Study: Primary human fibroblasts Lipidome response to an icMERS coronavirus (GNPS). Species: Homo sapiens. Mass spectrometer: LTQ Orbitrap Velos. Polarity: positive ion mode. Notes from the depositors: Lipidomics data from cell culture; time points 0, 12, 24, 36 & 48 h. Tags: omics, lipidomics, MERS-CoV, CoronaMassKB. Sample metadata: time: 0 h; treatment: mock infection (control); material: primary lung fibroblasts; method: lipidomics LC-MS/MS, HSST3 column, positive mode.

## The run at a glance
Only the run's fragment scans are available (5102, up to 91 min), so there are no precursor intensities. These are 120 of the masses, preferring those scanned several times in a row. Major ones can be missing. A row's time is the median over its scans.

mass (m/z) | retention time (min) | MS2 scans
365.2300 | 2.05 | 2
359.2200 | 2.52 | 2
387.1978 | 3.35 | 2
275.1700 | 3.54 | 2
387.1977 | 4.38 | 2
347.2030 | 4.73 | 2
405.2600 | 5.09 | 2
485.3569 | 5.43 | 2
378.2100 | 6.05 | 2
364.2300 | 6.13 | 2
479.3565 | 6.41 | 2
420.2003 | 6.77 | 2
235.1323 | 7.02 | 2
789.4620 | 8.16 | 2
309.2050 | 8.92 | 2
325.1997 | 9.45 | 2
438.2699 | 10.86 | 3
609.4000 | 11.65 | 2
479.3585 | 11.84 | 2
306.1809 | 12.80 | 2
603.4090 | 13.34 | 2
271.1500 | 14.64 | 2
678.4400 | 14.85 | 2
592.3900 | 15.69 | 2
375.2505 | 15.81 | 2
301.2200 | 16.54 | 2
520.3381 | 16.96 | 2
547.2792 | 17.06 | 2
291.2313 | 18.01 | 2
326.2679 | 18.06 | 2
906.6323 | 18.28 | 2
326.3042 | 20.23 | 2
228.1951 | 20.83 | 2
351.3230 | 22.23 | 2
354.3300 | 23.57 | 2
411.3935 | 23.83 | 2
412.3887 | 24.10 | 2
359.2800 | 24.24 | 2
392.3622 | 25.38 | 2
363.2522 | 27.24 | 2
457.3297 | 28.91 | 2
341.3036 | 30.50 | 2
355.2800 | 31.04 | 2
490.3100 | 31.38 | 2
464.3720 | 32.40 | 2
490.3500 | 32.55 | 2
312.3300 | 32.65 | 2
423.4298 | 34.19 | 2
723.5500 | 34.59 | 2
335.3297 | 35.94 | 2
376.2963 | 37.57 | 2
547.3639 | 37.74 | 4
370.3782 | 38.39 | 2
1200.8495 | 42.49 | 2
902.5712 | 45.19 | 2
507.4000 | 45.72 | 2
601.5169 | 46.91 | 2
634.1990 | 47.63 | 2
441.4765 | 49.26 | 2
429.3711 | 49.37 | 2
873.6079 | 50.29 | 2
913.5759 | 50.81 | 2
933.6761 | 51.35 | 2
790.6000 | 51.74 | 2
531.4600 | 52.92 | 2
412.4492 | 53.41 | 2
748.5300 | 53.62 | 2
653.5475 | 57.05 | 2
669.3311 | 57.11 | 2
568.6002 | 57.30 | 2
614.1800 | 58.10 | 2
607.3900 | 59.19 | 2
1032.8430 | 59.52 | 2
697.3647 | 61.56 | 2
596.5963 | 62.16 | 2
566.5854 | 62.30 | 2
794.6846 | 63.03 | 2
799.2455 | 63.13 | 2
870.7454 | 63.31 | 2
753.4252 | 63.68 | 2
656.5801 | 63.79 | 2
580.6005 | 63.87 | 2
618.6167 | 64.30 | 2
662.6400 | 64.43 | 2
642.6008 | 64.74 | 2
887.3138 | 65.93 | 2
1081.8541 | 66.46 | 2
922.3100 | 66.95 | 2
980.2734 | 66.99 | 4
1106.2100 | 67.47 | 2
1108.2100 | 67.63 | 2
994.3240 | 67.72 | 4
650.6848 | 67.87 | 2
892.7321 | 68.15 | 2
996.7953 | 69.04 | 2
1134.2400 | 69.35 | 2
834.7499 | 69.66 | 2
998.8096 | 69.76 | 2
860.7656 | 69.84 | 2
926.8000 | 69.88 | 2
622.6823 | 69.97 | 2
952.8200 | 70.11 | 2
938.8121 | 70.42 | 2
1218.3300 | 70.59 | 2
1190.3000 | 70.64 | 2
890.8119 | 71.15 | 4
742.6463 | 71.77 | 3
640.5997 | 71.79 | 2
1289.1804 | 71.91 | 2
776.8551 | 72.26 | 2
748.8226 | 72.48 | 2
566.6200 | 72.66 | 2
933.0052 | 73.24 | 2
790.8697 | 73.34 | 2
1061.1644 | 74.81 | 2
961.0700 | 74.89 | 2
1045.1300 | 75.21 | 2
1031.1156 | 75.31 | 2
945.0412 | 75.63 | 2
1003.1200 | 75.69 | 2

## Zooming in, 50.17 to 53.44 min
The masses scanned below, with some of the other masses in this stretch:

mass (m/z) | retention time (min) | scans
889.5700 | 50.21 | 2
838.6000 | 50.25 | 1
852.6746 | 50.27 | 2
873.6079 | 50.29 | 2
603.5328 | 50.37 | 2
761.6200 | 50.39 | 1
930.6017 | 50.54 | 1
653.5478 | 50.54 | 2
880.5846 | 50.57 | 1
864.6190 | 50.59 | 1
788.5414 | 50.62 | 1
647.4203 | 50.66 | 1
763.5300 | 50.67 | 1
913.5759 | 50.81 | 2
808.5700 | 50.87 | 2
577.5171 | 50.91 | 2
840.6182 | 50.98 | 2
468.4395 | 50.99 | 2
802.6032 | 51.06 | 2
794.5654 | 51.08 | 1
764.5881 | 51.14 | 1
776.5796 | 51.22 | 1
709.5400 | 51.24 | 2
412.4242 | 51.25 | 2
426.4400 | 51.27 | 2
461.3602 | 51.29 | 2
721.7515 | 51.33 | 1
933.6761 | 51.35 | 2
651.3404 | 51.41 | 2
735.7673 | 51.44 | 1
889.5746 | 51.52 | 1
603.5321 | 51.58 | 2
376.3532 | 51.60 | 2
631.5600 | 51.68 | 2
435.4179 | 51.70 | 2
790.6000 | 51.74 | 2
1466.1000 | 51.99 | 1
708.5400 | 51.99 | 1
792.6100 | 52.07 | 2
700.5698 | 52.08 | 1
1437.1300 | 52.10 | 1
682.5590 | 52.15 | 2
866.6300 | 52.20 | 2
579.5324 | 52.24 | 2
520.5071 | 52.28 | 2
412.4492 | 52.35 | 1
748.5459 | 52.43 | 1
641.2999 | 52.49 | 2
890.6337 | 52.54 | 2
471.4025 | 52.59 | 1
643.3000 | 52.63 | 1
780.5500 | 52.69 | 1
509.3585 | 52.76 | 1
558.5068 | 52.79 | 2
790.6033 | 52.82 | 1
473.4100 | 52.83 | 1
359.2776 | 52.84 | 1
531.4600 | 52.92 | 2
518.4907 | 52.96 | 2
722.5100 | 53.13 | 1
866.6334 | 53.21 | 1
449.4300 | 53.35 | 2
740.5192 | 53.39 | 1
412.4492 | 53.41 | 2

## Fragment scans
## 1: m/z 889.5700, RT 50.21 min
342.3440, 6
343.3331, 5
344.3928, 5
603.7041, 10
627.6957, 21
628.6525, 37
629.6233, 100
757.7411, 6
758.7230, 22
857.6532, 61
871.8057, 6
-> Tentatively the lipid PI 38:4 (C47H83O13P, [M+H]+). The selected precursor is its M+2 isotope peak. (p = 0.68)

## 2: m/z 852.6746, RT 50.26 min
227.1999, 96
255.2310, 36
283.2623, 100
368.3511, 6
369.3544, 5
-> Best ion formula, uncertain: C46H94NO12+. (p = 0.50).
Candidates for C46H90O12 [M+NH4]+, with the chance of each:
CCCCCCCCCCCCCCCC(=O)OCCOCCOCCOCCOCCOCCOCCOCCOCCOC(=O)CCCCCCCCCCC, p=0.45
something else, p=0.55
Peak formulas, by exact mass:
m/z 368.3511 C23H46NO2+
m/z 283.2623 C18H35O2+
m/z 255.2310 C16H31O2+
m/z 227.1999 C14H27O2+

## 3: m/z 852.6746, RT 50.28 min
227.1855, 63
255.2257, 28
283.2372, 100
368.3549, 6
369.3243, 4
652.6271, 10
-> Composition C46H94NO12+; not identified further. This scan alone may not settle the call. Much of the strong signal is not assigned to this ion.

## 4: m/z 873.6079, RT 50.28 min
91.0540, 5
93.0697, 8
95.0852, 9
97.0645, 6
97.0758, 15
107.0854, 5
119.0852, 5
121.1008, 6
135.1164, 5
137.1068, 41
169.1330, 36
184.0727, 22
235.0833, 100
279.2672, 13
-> Fragments with one fitting formula: 137.1068 C8H13N2+, 121.1008 C9H13+, 97.0758 C5H9N2+, 95.0852 C7H11+, 93.0697 C7H9+, 91.0540 C7H7+.

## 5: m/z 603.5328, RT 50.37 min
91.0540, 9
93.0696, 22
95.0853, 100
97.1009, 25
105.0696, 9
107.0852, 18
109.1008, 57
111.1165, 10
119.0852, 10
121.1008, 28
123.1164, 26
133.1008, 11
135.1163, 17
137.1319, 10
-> Likely formula C39H72O5 ([M+H-H2O]+, ion C39H71O4+). (p = 0.91). Likely class: Glycerolipids.
Peak formulas, by exact mass:
m/z 137.1319 C10H17+
m/z 135.1163 C10H15+
m/z 133.1008 C10H13+
m/z 123.1164 C9H15+
m/z 121.1008 C9H13+
m/z 119.0852 C9H11+
m/z 111.1165 C8H15+
m/z 109.1008 C8H13+
m/z 107.0852 C8H11+
m/z 105.0696 C8H9+
m/z 97.1009 C7H13+
m/z 95.0853 C7H11+
m/z 93.0696 C7H9+
m/z 91.0540 C7H7+

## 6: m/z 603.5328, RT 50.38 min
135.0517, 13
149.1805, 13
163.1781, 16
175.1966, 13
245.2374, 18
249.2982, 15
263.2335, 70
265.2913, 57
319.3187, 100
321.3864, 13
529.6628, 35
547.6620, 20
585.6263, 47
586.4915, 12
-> Best ion formula, uncertain: C39H71O4+.

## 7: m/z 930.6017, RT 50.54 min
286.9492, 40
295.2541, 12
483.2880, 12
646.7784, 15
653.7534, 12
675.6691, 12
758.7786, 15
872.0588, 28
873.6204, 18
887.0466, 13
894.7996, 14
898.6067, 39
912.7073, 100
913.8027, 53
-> Best ion formula, uncertain: C49H89NO13P+. Much of the strong signal is not assigned to this ion.

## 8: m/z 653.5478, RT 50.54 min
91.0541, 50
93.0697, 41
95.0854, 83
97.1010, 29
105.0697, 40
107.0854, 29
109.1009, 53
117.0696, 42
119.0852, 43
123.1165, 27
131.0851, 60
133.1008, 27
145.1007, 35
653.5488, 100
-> Composition C43H73O4+; not identified further. (p = 0.98). Likely class: Glycerolipids.
Peak formulas, by exact mass:
m/z 653.5488 precursor
m/z 145.1007 C11H13+
m/z 133.1008 C10H13+
m/z 131.0851 C10H11+
m/z 123.1165 C9H15+
m/z 119.0852 C9H11+
m/z 117.0696 C9H9+
m/z 109.1009 C8H13+
m/z 107.0854 C8H11+
m/z 105.0697 C8H9+
m/z 97.1010 C7H13+
m/z 95.0854 C7H11+
m/z 93.0697 C7H9+
m/z 91.0541 C7H7+

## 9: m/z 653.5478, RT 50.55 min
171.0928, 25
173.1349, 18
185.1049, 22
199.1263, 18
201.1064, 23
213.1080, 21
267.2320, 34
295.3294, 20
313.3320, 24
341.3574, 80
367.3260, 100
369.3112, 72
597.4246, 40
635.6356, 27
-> Composition C43H73O4+; not identified further. This scan alone may not settle the call. Much of the strong signal is not assigned to this ion.

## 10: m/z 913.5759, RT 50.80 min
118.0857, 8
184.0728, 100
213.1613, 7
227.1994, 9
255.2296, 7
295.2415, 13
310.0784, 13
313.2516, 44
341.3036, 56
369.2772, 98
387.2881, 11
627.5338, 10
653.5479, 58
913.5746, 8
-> Fragments with one fitting formula: 118.0857 C5H12NO2+.

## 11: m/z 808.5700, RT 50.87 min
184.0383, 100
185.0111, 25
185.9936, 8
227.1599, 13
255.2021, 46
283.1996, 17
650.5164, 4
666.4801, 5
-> Best ion formula, uncertain: C42H83NO11P+. This scan alone may not settle the call. (p = 0.62).
Peak formulas, by exact mass:
m/z 185.9936 C6H5NO4P+
m/z 184.0383 C11H6NO2+

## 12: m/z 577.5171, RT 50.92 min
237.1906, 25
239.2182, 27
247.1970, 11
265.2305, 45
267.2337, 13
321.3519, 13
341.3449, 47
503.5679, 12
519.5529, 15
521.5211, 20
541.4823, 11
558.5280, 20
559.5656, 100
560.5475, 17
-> Composition C37H69O4+; not identified further. This scan alone may not settle the call. Much of the strong signal is not assigned to this ion.

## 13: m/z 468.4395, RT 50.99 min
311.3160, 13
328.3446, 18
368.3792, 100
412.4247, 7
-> Composition C29H58NO3+; not identified further. This scan alone may not settle the call. Much of the strong signal is not assigned to this ion.

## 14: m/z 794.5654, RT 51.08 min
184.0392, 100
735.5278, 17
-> Best ion formula, uncertain: C45H81NO8P+. (p = 0.54). Likely class: Glycerophospholipids.
Peak formulas, by exact mass:
m/z 735.5278 C43H76O7P+ (C2H5NO lost)
m/z 184.0392 C11H6NO2+

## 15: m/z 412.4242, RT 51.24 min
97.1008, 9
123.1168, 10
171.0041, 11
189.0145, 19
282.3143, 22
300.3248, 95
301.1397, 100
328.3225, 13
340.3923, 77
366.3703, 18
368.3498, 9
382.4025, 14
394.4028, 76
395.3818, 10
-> Fragments with one fitting formula: 123.1168 C9H15+, 97.1008 C7H13+.

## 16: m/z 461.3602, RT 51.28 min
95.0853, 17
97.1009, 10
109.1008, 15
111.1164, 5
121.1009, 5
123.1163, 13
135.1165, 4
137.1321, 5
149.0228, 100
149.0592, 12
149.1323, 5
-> Composition C29H49O4+; not identified further. (p = 0.98). Likely class: Benzene and substituted derivatives.
Peak formulas, by exact mass:
m/z 149.1323 C11H17+
m/z 149.0592 C9H9O2+
m/z 149.0228 C8H5O3+
m/z 137.1321 C10H17+
m/z 135.1165 C10H15+
m/z 123.1163 C9H15+
m/z 121.1009 C9H13+
m/z 111.1164 C8H15+
m/z 109.1008 C8H13+
m/z 97.1009 C7H13+
m/z 95.0853 C7H11+

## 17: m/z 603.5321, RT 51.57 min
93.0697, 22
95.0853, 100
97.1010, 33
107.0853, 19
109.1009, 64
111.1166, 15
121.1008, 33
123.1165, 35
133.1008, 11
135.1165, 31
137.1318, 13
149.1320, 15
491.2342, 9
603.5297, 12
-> Likely formula C39H72O5 ([M+H-H2O]+, ion C39H71O4+). (p = 0.90). Likely class: Glycerolipids.
Peak formulas, by exact mass:
m/z 603.5297 precursor
m/z 149.1320 C11H17+
m/z 137.1318 C10H17+
m/z 135.1165 C10H15+
m/z 133.1008 C10H13+
m/z 123.1165 C9H15+
m/z 121.1008 C9H13+
m/z 111.1166 C8H15+
m/z 109.1009 C8H13+
m/z 107.0853 C8H11+
m/z 97.1010 C7H13+
m/z 95.0853 C7H11+
m/z 93.0697 C7H9+

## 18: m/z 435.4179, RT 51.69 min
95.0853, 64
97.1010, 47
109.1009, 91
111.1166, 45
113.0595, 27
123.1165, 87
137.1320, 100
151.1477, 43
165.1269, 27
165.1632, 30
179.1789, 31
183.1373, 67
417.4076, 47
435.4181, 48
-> Composition C29H55O2+; not identified further. (p = 0.93).
Peak formulas, by exact mass:
m/z 435.4181 precursor
m/z 417.4076 C29H53O+ (H2O lost)
m/z 183.1373 C11H19O2+
m/z 179.1789 C13H23+
m/z 165.1632 C12H21+
m/z 165.1269 C11H17O+
m/z 151.1477 C11H19+
m/z 137.1320 C10H17+
m/z 123.1165 C9H15+
m/z 113.0595 C6H9O2+
m/z 111.1166 C8H15+
m/z 109.1009 C8H13+
m/z 97.1010 C7H13+
m/z 95.0853 C7H11+

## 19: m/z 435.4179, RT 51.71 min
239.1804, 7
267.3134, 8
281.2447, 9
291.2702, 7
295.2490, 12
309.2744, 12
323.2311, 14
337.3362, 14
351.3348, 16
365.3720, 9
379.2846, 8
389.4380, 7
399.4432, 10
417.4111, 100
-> Composition C29H55O2+; not identified further. This scan alone may not settle the call.

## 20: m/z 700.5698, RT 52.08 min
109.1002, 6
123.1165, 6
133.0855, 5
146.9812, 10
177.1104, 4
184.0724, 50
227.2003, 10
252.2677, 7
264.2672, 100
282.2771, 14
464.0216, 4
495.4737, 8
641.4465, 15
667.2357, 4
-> The fragments point to hexosylceramide: HexCer 18:1;O2/16:0, C40H77NO8, [M+H]+.
Peak formulas, by exact mass:
m/z 495.4737 C32H63O3+
m/z 282.2771 C18H36NO+
m/z 264.2672 C18H34N+
m/z 252.2677 C17H34N+
m/z 227.2003 C14H27O2+
m/z 123.1165 C9H15+
m/z 109.1002 C8H13+

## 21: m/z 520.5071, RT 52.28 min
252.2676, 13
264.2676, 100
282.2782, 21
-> [M+H-H2O]+ of Cer 18:1;O2/16:0, C34H67NO3 (rule-based lipid annotation).
Peak formulas, by exact mass:
m/z 282.2782 C18H36NO+
m/z 264.2676 C18H34N+
m/z 252.2676 C17H34N+

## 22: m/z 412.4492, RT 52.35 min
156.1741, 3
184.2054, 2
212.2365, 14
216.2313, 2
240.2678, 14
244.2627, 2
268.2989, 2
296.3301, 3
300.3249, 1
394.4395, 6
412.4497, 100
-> Likely formula C27H57NO ([M+H]+, ion C27H58NO+). (p = 0.88). Likely class: Organonitrogen compounds.
Peak formulas, by exact mass:
m/z 412.4497 precursor
m/z 394.4395 C27H56N+ (H2O lost)
m/z 300.3249 C19H42NO+
m/z 296.3301 C20H42N+
m/z 268.2989 C18H38N+
m/z 244.2627 C15H34NO+
m/z 240.2678 C16H34N+
m/z 216.2313 C13H30NO+
m/z 212.2365 C14H30N+
m/z 184.2054 C12H26N+
m/z 156.1741 C10H22N+

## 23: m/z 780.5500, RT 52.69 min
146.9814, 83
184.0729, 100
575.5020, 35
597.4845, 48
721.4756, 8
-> Probably PC 36:5, C44H78NO8P, as [M+H]+. (p = 0.79).
Peak formulas, by exact mass:
m/z 721.4756 C41H70O8P+ (C3H9N lost)
m/z 575.5020 C37H67O4+
m/z 184.0729 C5H15NO4P+

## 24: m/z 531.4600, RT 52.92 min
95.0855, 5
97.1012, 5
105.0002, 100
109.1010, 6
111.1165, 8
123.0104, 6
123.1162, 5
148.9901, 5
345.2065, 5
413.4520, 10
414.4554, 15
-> Fragments with one fitting formula: 123.1162 C9H15+, 111.1165 C8H15+, 109.1010 C8H13+, 97.1012 C7H13+.

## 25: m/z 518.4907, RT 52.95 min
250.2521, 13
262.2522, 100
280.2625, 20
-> Likely formula C34H65NO3 ([M+H-H2O]+, ion C34H64NO2+). (p = 0.98).
Peak formulas, by exact mass:
m/z 280.2625 C18H34NO+
m/z 262.2522 C18H32N+
m/z 250.2521 C17H32N+

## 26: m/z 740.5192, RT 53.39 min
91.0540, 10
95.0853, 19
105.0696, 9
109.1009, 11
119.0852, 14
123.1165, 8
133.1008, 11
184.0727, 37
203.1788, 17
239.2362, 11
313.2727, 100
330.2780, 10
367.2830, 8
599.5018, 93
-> Composition C41H75NO8P+; not identified further. (p = 1.00). Likely class: Glycerophospholipids.
Peak formulas, by exact mass:
m/z 599.5018 C39H67O4+
m/z 367.2830 C22H39O4+
m/z 330.2780 C22H36NO+
m/z 313.2727 C19H37O3+
m/z 239.2362 C16H31O+
m/z 203.1788 C15H23+
m/z 184.0727 C5H15NO4P+
m/z 133.1008 C10H13+
m/z 123.1165 C9H15+
m/z 119.0852 C9H11+
m/z 109.1009 C8H13+
m/z 105.0696 C8H9+
m/z 95.0853 C7H11+
m/z 91.0540 C7H7+

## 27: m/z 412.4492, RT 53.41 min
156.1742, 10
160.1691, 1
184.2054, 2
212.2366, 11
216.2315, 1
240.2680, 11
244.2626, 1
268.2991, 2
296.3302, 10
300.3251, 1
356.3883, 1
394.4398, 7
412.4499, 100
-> Likely formula C27H57NO ([M+H]+, ion C27H58NO+). (p = 0.88). Likely class: Organonitrogen compounds.
Peak formulas, by exact mass:
m/z 412.4499 precursor
m/z 394.4398 C27H56N+ (H2O lost)
m/z 356.3883 C23H50NO+ (C4H8 lost)
m/z 300.3251 C19H42NO+
m/z 296.3302 C20H42N+
m/z 268.2991 C18H38N+
m/z 244.2626 C15H34NO+
m/z 240.2680 C16H34N+
m/z 216.2315 C13H30NO+
m/z 212.2366 C14H30N+
m/z 184.2054 C12H26N+
m/z 160.1691 C9H22NO+
m/z 156.1742 C10H22N+

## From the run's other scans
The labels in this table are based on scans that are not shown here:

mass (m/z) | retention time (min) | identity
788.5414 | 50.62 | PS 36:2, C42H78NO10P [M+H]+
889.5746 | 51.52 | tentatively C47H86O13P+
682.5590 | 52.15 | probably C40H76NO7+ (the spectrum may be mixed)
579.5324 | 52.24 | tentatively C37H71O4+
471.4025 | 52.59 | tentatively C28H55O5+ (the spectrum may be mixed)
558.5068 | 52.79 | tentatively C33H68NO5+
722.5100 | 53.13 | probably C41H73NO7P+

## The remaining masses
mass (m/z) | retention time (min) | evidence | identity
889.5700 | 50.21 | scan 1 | perhaps an isotope peak of C47H84O13P+
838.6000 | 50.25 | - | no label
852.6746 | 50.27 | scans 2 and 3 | tentatively C46H94NO12+
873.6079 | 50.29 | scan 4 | no label
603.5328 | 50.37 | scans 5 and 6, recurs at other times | probably C39H72O5 [M+H-H2O]+ (perhaps background, or a peak's tail)
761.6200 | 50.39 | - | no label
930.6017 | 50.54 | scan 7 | tentatively C49H89NO13P+ (the spectrum may be mixed)
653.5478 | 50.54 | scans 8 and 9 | C43H73O4+
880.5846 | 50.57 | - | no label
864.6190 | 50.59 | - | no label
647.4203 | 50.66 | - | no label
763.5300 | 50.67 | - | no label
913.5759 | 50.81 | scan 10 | no label
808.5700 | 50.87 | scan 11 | tentatively C42H83NO11P+
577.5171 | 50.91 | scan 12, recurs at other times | probably C37H69O4+ (the spectrum may be mixed) (perhaps background, or a peak's tail)
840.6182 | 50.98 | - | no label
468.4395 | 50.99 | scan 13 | probably C29H58NO3+ (the spectrum may be mixed)
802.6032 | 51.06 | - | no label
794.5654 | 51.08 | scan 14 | tentatively C45H81NO8P+
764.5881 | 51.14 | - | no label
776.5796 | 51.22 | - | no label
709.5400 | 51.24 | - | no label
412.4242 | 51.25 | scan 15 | no label
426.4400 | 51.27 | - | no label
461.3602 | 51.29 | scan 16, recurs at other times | C29H49O4+ (perhaps background, or a peak's tail)
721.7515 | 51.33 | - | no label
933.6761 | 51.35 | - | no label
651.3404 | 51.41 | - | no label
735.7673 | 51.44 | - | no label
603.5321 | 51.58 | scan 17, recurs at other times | probably C39H72O5 [M+H-H2O]+ (perhaps background, or a peak's tail)
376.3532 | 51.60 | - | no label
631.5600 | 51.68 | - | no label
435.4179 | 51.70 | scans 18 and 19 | C29H55O2+
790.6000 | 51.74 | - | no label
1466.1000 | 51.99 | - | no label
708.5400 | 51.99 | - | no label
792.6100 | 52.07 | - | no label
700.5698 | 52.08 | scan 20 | HexCer 18:1;O2/16:0, C40H77NO8 [M+H]+
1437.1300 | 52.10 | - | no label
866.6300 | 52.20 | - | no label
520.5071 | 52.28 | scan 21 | Cer 18:1;O2/16:0, C34H67NO3 [M+H-H2O]+
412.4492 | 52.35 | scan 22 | probably C27H57NO [M+H]+
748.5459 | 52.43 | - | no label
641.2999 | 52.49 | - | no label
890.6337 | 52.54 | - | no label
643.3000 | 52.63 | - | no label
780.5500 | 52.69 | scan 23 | likely PC 36:5, C44H78NO8P [M+H]+
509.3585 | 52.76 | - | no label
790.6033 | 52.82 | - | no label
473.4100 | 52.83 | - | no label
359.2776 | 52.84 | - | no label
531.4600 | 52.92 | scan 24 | no label
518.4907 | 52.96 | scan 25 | probably C34H65NO3 [M+H-H2O]+
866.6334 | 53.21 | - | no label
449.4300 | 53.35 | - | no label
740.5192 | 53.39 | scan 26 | C41H75NO8P+
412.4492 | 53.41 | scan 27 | probably C27H57NO [M+H]+